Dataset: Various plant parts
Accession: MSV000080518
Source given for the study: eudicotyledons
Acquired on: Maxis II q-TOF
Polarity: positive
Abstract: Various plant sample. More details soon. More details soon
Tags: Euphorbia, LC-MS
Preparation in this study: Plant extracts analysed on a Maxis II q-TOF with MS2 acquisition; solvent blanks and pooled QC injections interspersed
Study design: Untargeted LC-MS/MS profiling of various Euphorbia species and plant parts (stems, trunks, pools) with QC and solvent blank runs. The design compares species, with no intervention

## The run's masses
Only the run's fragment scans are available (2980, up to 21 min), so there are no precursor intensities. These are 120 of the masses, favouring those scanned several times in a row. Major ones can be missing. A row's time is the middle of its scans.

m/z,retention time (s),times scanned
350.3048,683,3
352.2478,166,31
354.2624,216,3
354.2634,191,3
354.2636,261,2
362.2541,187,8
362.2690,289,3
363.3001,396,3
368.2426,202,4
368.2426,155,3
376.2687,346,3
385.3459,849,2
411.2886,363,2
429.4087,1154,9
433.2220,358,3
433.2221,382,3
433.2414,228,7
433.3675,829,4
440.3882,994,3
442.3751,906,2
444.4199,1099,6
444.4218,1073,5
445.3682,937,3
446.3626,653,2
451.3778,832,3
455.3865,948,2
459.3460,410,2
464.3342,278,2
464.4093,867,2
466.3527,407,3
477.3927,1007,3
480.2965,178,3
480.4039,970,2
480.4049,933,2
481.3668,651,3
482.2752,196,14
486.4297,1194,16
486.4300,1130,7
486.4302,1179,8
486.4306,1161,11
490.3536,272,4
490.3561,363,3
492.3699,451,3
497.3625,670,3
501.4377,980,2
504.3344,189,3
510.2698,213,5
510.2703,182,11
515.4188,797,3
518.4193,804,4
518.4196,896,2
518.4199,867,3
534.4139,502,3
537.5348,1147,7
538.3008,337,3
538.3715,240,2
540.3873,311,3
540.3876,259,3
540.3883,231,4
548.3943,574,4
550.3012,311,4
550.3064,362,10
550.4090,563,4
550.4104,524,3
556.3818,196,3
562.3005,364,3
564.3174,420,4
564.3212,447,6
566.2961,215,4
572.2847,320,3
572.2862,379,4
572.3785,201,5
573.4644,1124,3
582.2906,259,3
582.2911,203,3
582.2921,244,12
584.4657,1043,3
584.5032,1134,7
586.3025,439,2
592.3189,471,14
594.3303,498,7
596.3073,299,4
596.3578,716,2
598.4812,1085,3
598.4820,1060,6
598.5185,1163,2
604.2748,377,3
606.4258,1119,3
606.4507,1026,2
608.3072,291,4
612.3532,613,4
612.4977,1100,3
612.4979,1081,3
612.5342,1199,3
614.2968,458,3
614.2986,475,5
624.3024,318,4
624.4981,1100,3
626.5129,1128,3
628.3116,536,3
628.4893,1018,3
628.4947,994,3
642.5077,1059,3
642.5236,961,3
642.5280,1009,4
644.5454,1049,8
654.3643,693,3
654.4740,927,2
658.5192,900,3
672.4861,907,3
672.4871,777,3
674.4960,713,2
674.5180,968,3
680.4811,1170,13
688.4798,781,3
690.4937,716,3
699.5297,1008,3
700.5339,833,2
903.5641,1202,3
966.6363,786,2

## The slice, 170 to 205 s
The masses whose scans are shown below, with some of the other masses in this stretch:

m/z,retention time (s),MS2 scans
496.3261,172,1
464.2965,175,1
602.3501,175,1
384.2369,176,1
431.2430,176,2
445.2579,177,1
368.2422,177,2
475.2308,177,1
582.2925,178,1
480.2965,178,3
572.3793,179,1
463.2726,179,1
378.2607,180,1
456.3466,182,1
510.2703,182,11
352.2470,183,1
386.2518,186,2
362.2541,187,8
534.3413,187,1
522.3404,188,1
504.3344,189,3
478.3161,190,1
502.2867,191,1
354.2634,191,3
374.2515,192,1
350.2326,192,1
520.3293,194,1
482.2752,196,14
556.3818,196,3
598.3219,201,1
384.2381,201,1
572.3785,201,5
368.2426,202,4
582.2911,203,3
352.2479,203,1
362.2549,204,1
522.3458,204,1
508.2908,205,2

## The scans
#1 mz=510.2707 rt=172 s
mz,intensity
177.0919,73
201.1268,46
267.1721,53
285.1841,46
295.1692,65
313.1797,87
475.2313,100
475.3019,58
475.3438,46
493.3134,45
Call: The ion is C26H40NO9+. Estimated probability 0.99.
Peaks:
m/z 475.2313 C26H35O8+ (loss of H2O + NH3)
m/z 313.1797 C20H25O3+
m/z 285.1841 C19H25O2+
m/z 267.1721 C19H23O+
m/z 201.1268 C14H17O+
m/z 177.0919 C11H13O2+

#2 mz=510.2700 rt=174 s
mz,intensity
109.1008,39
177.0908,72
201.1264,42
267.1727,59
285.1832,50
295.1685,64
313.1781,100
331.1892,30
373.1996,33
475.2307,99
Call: Ion C26H40NO9+, likely [M+NH4]+ of C26H36O9; structure open. Estimated probability 0.99. Likely class: Prenol lipids.
Peaks:
m/z 475.2307 C26H35O8+ (loss of H2O + NH3)
m/z 373.1996 C22H29O5+
m/z 331.1892 C20H27O4+
m/z 313.1781 C20H25O3+
m/z 285.1832 C19H25O2+
m/z 267.1727 C19H23O+
m/z 201.1264 C14H17O+
m/z 177.0908 C11H13O2+
m/z 109.1008 C8H13+

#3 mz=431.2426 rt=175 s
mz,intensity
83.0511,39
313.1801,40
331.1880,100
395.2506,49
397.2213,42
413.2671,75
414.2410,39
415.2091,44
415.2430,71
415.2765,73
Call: Ion formula probably C25H35O6+.

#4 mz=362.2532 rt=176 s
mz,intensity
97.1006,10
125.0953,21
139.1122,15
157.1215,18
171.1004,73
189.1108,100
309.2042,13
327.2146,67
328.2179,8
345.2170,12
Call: Ion C18H36NO6+, likely [M+NH4]+ of C18H32O6; structure open. Estimated probability 0.99.
Peaks:
m/z 327.2146 C18H31O5+ (loss of H2O + NH3)
m/z 309.2042 C18H29O4+ (loss of 2 H2O + NH3)
m/z 189.1108 C9H17O4+
m/z 171.1004 C9H15O3+
m/z 157.1215 C9H17O2+
m/z 139.1122 C9H15O+
m/z 125.0953 C8H13O+
m/z 97.1006 C7H13+

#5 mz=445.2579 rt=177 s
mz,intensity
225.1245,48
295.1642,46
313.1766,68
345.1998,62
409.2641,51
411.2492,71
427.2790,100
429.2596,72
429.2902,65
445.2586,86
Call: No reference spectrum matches. No formula scored well.

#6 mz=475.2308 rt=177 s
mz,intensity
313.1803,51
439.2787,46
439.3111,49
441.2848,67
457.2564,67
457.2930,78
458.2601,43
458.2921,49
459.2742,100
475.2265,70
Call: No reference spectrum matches. No formula scored well. Losses from the precursor: C6H10O5 to 313.1803.

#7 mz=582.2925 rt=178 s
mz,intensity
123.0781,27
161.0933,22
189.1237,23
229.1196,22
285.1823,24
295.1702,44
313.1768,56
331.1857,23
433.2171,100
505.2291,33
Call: Ion formula probably C29H44NO11+. Estimated probability 0.54.
Peaks:
m/z 433.2171 C24H33O7+
m/z 313.1768 C20H25O3+
m/z 295.1702 C20H23O2+
m/z 285.1823 C19H25O2+
m/z 229.1196 C15H17O2+

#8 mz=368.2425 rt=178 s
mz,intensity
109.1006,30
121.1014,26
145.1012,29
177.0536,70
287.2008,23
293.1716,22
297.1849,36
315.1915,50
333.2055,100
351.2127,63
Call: Ion C20H34NO5+, likely [M+NH4]+ of C20H30O5; structure open. Estimated probability 0.97.
Peaks:
m/z 351.2127 C20H31O5+ (loss of NH3)
m/z 333.2055 C20H29O4+ (loss of H2O + NH3)
m/z 315.1915 C20H27O3+ (loss of 2 H2O + NH3)
m/z 297.1849 C20H25O2+
m/z 293.1716 C17H25O4+ (loss of C3H9NO)
m/z 287.2008 C19H27O2+
m/z 177.0536 C10H9O3+
m/z 145.1012 C11H13+
m/z 109.1006 C8H13+

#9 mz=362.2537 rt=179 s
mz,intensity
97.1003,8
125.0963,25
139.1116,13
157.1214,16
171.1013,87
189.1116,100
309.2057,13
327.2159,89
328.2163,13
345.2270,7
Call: Ion C18H36NO6+, likely [M+NH4]+ of C18H32O6; structure open. Estimated probability 1.00. Likely class: Fatty Acyls.
Peaks:
m/z 345.2270 C18H33O6+ (loss of NH3)
m/z 327.2159 C18H31O5+ (loss of H2O + NH3)
m/z 309.2057 C18H29O4+ (loss of 2 H2O + NH3)
m/z 189.1116 C9H17O4+
m/z 171.1013 C9H15O3+
m/z 157.1214 C9H17O2+
m/z 139.1116 C9H15O+
m/z 125.0963 C8H13O+
m/z 97.1003 C7H13+

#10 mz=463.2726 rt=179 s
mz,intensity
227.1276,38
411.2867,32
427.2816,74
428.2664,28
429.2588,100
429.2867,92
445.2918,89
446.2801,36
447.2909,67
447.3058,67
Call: Ion formula probably C26H39O7+. Another ion of the same compound would help confirm this. Much of the strong signal is not assigned to this ion.

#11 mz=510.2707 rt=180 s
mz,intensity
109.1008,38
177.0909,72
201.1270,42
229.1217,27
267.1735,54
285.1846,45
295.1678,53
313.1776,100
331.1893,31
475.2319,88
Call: Ion C26H40NO9+, likely [M+NH4]+ of C26H36O9; structure open. Estimated probability 0.99.
Peaks:
m/z 475.2319 C26H35O8+ (loss of H2O + NH3)
m/z 331.1893 C20H27O4+
m/z 313.1776 C20H25O3+
m/z 285.1846 C19H25O2+
m/z 267.1735 C19H23O+
m/z 229.1217 C15H17O2+
m/z 201.1270 C14H17O+
m/z 177.0909 C11H13O2+
m/z 109.1008 C8H13+

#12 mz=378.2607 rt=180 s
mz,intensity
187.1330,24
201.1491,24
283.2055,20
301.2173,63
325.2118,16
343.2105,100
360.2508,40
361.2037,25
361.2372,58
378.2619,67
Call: Ion formula probably C22H36NO4+. Estimated probability 0.57.
Peaks:
m/z 378.2619 C22H36NO4+ (precursor)
m/z 361.2372 C22H33O4+ (loss of NH3)
m/z 360.2508 C22H34NO3+ (loss of H2O)
m/z 325.2118 C22H29O2+ (loss of 2 H2O + NH3)
m/z 301.2173 C20H29O2+ (loss of C2H7NO2)
m/z 283.2055 C20H27O+
m/z 201.1491 C11H21O3+
m/z 187.1330 C10H19O3+

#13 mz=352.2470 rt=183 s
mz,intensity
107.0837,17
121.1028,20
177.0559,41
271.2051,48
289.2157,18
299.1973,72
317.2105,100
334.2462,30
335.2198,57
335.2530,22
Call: Ion C20H34NO4+, likely [M+NH4]+ of C20H30O4; structure open. Estimated probability 0.71.
Peaks:
m/z 335.2198 C20H31O4+ (loss of NH3)
m/z 317.2105 C20H29O3+ (loss of H2O + NH3)
m/z 299.1973 C20H27O2+ (loss of 2 H2O + NH3)
m/z 289.2157 C19H29O2+ (loss of CH5NO2)
m/z 271.2051 C19H27O+
m/z 177.0559 C10H9O3+
m/z 107.0837 C8H11+

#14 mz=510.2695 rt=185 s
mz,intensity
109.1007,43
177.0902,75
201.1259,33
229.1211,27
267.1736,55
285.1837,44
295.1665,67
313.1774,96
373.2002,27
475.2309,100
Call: The ion is C26H40NO9+. Estimated probability 0.99. Likely class: Prenol lipids.
Peaks:
m/z 475.2309 C26H35O8+ (loss of H2O + NH3)
m/z 373.2002 C22H29O5+
m/z 313.1774 C20H25O3+
m/z 285.1837 C19H25O2+
m/z 267.1736 C19H23O+
m/z 229.1211 C15H17O2+
m/z 201.1259 C14H17O+
m/z 177.0902 C11H13O2+
m/z 109.1007 C8H13+

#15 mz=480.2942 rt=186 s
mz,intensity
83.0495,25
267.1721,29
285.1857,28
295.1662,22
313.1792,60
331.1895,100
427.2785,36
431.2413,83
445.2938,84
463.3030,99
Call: Ion C26H42NO7+, likely [M+NH4]+ of C26H38O7; structure open. Estimated probability 0.86.
Peaks:
m/z 431.2413 C25H35O6+
m/z 331.1895 C20H27O4+
m/z 285.1857 C19H25O2+
m/z 83.0495 C5H7O+

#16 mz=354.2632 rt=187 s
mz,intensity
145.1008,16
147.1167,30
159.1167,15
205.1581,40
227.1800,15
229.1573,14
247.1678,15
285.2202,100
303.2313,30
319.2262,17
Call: Ion C20H36NO4+, likely [M+NH4]+ of C20H32O4; structure open.

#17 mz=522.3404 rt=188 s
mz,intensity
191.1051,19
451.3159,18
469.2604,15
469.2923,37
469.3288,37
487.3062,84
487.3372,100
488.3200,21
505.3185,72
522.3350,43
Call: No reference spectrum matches. No formula scored well. Losses from the precursor: H2O + NH3 to 487.3062.

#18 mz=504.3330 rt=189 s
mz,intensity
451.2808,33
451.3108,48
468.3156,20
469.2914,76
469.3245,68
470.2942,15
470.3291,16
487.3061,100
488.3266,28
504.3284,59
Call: Ion formula probably C29H46NO6+. Estimated probability 0.57.
Peaks:
m/z 504.3284 C29H46NO6+ (precursor)
m/z 487.3061 C29H43O6+ (loss of NH3)
m/z 469.2914 C29H41O5+ (loss of H2O + NH3)
m/z 451.2808 C29H39O4+ (loss of 2 H2O + NH3)

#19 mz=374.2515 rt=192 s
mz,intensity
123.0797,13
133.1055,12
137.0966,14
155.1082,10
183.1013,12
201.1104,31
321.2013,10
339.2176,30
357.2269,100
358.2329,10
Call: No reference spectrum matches. Tentative formulas, best first: C19H36NO6+ 0.71. Assuming C19H36NO6+: assigned ions: 357.2269 C19H33O6+, 339.2176 C19H31O5+, 201.1104 C10H17O4+, 183.1013 C10H15O3+, 155.1082 C9H15O2+, 137.0966 C9H13O+, 123.0797 C8H11O+. Losses from the precursor: NH3 to 357.2269.

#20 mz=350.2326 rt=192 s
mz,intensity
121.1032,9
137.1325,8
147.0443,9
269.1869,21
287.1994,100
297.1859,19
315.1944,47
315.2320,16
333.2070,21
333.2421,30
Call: The ion is C20H32NO4+. Estimated probability 0.98.
Peaks:
m/z 333.2070 C20H29O4+ (loss of NH3)
m/z 315.1944 C20H27O3+ (loss of H2O + NH3)
m/z 297.1859 C20H25O2+ (loss of 2 H2O + NH3)
m/z 287.1994 C19H27O2+ (loss of CH5NO2)
m/z 269.1869 C19H25O+
m/z 147.0443 C9H7O2+
m/z 137.1325 C10H17+

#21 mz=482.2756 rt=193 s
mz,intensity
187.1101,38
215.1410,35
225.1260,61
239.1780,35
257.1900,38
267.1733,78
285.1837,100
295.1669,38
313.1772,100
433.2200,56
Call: Ion C25H40NO8+, likely [M+NH4]+ of C25H36O8; structure open. Estimated probability 0.99.
Peaks:
m/z 433.2200 C24H33O7+
m/z 285.1837 C19H25O2+
m/z 257.1900 C18H25O+
m/z 239.1780 C18H23+
m/z 225.1260 C16H17O+
m/z 215.1410 C15H19O+
m/z 187.1101 C13H15O+
Ranked candidates for C25H36O8 [M+NH4]+:
Chagreslactone, COC12CC3C(C(C)C1=CC(=O)O2)C(O)C(OC(C)=O)C1C(C)(COC(C)=O)CCCC31C 0.10
something else 0.90

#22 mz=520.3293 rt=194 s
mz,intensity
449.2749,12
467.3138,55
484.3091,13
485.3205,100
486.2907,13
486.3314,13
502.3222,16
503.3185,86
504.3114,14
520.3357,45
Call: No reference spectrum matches. No formula scored well. Losses from the precursor: H2O to 502.3222, 2 H2O to 484.3091.

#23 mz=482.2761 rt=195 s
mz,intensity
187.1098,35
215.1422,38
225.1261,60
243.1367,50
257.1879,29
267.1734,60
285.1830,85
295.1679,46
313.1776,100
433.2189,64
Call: Ion C25H40NO8+, likely [M+NH4]+ of C25H36O8; structure open. Estimated probability 0.98.
Peaks:
m/z 433.2189 C24H33O7+
m/z 285.1830 C19H25O2+
m/z 257.1879 C18H25O+
m/z 243.1367 C16H19O2+
m/z 225.1261 C16H17O+
m/z 215.1422 C15H19O+
m/z 187.1098 C13H15O+
Ranked candidates for C25H36O8 [M+NH4]+:
Chagreslactone, COC12CC3C(C(C)C1=CC(=O)O2)C(O)C(OC(C)=O)C1C(C)(COC(C)=O)CCCC31C 0.10
something else 0.90

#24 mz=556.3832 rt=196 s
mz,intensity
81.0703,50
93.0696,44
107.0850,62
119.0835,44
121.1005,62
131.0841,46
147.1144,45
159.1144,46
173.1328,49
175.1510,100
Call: The ion is C30H54NO8+. Estimated probability 0.99.
Peaks:
m/z 173.1328 C13H17+
m/z 131.0841 C10H11+
m/z 119.0835 C9H11+
m/z 107.0850 C8H11+
m/z 93.0696 C7H9+
m/z 81.0703 C6H9+

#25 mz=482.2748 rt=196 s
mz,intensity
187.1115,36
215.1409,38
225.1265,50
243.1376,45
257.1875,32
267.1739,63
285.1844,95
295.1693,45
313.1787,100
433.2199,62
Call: Ion C25H40NO8+, likely [M+NH4]+ of C25H36O8; structure open. Estimated probability 0.99.
Peaks:
m/z 433.2199 C24H33O7+
m/z 285.1844 C19H25O2+
m/z 257.1875 C18H25O+
m/z 243.1376 C16H19O2+
m/z 225.1265 C16H17O+
m/z 215.1409 C15H19O+
m/z 187.1115 C13H15O+
Ranked candidates for C25H36O8 [M+NH4]+:
Chagreslactone, COC12CC3C(C(C)C1=CC(=O)O2)C(O)C(OC(C)=O)C1C(C)(COC(C)=O)CCCC31C 0.10
something else 0.90

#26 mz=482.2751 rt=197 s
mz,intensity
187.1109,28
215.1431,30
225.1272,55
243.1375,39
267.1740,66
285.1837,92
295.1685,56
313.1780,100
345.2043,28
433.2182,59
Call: Ion C25H40NO8+, likely [M+NH4]+ of C25H36O8; structure open. Estimated probability 0.98.
Peaks:
m/z 433.2182 C24H33O7+
m/z 345.2043 C21H29O4+
m/z 285.1837 C19H25O2+
m/z 243.1375 C16H19O2+
m/z 225.1272 C16H17O+
m/z 215.1431 C15H19O+
m/z 187.1109 C13H15O+
Ranked candidates for C25H36O8 [M+NH4]+:
Chagreslactone, COC12CC3C(C(C)C1=CC(=O)O2)C(O)C(OC(C)=O)C1C(C)(COC(C)=O)CCCC31C 0.10
something else 0.90

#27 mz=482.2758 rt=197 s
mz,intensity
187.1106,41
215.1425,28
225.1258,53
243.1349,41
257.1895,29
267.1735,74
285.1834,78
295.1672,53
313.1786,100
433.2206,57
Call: Ion C25H40NO8+, likely [M+NH4]+ of C25H36O8; structure open. Estimated probability 0.99.
Peaks:
m/z 433.2206 C24H33O7+
m/z 285.1834 C19H25O2+
m/z 257.1895 C18H25O+
m/z 243.1349 C16H19O2+
m/z 225.1258 C16H17O+
m/z 215.1425 C15H19O+
m/z 187.1106 C13H15O+
Ranked candidates for C25H36O8 [M+NH4]+:
Chagreslactone, COC12CC3C(C(C)C1=CC(=O)O2)C(O)C(OC(C)=O)C1C(C)(COC(C)=O)CCCC31C 0.10
something else 0.90

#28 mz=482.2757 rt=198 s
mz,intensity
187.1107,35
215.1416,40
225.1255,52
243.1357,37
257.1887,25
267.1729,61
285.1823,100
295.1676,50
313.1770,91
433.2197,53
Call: Ion C25H40NO8+, likely [M+NH4]+ of C25H36O8; structure open. Estimated probability 0.99.
Peaks:
m/z 433.2197 C24H33O7+
m/z 285.1823 C19H25O2+
m/z 257.1887 C18H25O+
m/z 243.1357 C16H19O2+
m/z 225.1255 C16H17O+
m/z 215.1416 C15H19O+
m/z 187.1107 C13H15O+
Ranked candidates for C25H36O8 [M+NH4]+:
Chagreslactone, COC12CC3C(C(C)C1=CC(=O)O2)C(O)C(OC(C)=O)C1C(C)(COC(C)=O)CCCC31C 0.10
something else 0.90

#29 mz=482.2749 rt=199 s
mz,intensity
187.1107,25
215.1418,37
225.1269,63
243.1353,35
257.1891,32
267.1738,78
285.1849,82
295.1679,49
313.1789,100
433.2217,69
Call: Ion C25H40NO8+, likely [M+NH4]+ of C25H36O8; structure open. Estimated probability 0.98.
Peaks:
m/z 433.2217 C24H33O7+
m/z 285.1849 C19H25O2+
m/z 257.1891 C18H25O+
m/z 243.1353 C16H19O2+
m/z 225.1269 C16H17O+
m/z 215.1418 C15H19O+
m/z 187.1107 C13H15O+
Ranked candidates for C25H36O8 [M+NH4]+:
Chagreslactone, COC12CC3C(C(C)C1=CC(=O)O2)C(O)C(OC(C)=O)C1C(C)(COC(C)=O)CCCC31C 0.10
something else 0.90

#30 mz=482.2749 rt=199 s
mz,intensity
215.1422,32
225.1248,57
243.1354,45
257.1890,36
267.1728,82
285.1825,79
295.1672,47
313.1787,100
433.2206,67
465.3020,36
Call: Ion C25H40NO8+, likely [M+NH4]+ of C25H36O8; structure open. Estimated probability 0.98.
Peaks:
m/z 433.2206 C24H33O7+
m/z 285.1825 C19H25O2+
m/z 257.1890 C18H25O+
m/z 243.1354 C16H19O2+
m/z 225.1248 C16H17O+
m/z 215.1422 C15H19O+
Ranked candidates for C25H36O8 [M+NH4]+:
Chagreslactone, COC12CC3C(C(C)C1=CC(=O)O2)C(O)C(OC(C)=O)C1C(C)(COC(C)=O)CCCC31C 0.10
something else 0.90

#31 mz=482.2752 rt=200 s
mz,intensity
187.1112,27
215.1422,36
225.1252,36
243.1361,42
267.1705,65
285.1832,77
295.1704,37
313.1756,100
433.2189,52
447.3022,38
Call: The ion is C25H40NO8+. Estimated probability 1.00.
Peaks:
m/z 433.2189 C24H33O7+
m/z 285.1832 C19H25O2+
m/z 243.1361 C16H19O2+
m/z 225.1252 C16H17O+
m/z 215.1422 C15H19O+
m/z 187.1112 C13H15O+

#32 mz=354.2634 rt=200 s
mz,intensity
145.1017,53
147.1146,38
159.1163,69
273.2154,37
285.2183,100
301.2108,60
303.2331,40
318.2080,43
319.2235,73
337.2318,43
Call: Ion C20H36NO4+, likely [M+NH4]+ of C20H32O4; structure open.

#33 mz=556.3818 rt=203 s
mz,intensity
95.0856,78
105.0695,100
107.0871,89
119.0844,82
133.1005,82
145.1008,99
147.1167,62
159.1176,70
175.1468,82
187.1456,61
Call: The ion is C30H54NO8+. Estimated probability 0.99.
Peaks:
m/z 187.1456 C14H19+
m/z 175.1468 C13H19+
m/z 159.1176 C12H15+
m/z 147.1167 C11H15+
m/z 145.1008 C11H13+
m/z 133.1005 C10H13+
m/z 119.0844 C9H11+
m/z 107.0871 C8H11+
m/z 105.0695 C8H9+
m/z 95.0856 C7H11+

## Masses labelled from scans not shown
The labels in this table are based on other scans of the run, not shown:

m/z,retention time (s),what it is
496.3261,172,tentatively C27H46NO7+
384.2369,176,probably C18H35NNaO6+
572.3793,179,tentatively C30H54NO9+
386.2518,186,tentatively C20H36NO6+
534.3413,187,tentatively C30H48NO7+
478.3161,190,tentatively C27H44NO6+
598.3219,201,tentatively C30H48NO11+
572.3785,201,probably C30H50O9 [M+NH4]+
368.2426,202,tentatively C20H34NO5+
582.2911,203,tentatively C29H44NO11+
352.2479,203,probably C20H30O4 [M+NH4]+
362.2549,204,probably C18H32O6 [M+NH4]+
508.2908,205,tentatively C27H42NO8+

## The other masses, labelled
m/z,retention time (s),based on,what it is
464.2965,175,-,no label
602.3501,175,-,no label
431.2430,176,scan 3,tentatively C25H35O6+
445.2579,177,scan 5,no label
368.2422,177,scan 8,probably C20H30O5 [M+NH4]+
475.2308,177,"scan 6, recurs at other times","no label (perhaps background, or a peak's tail)"
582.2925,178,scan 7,tentatively C29H44NO11+
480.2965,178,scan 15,probably C26H38O7 [M+NH4]+
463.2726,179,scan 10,tentatively C26H39O7+ (the spectrum may be mixed)
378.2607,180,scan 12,tentatively C22H36NO4+
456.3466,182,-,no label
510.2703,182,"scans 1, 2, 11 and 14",probably C26H36O9 [M+NH4]+
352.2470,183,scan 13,probably C20H30O4 [M+NH4]+
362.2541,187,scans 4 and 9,probably C18H32O6 [M+NH4]+
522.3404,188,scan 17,no label
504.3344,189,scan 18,tentatively C29H46NO6+
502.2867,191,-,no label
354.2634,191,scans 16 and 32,probably C20H32O4 [M+NH4]+
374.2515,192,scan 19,no label
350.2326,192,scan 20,C20H32NO4+
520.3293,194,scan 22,no label
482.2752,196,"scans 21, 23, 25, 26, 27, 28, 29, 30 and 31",probably C25H36O8 [M+NH4]+
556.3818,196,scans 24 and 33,C30H54NO8+
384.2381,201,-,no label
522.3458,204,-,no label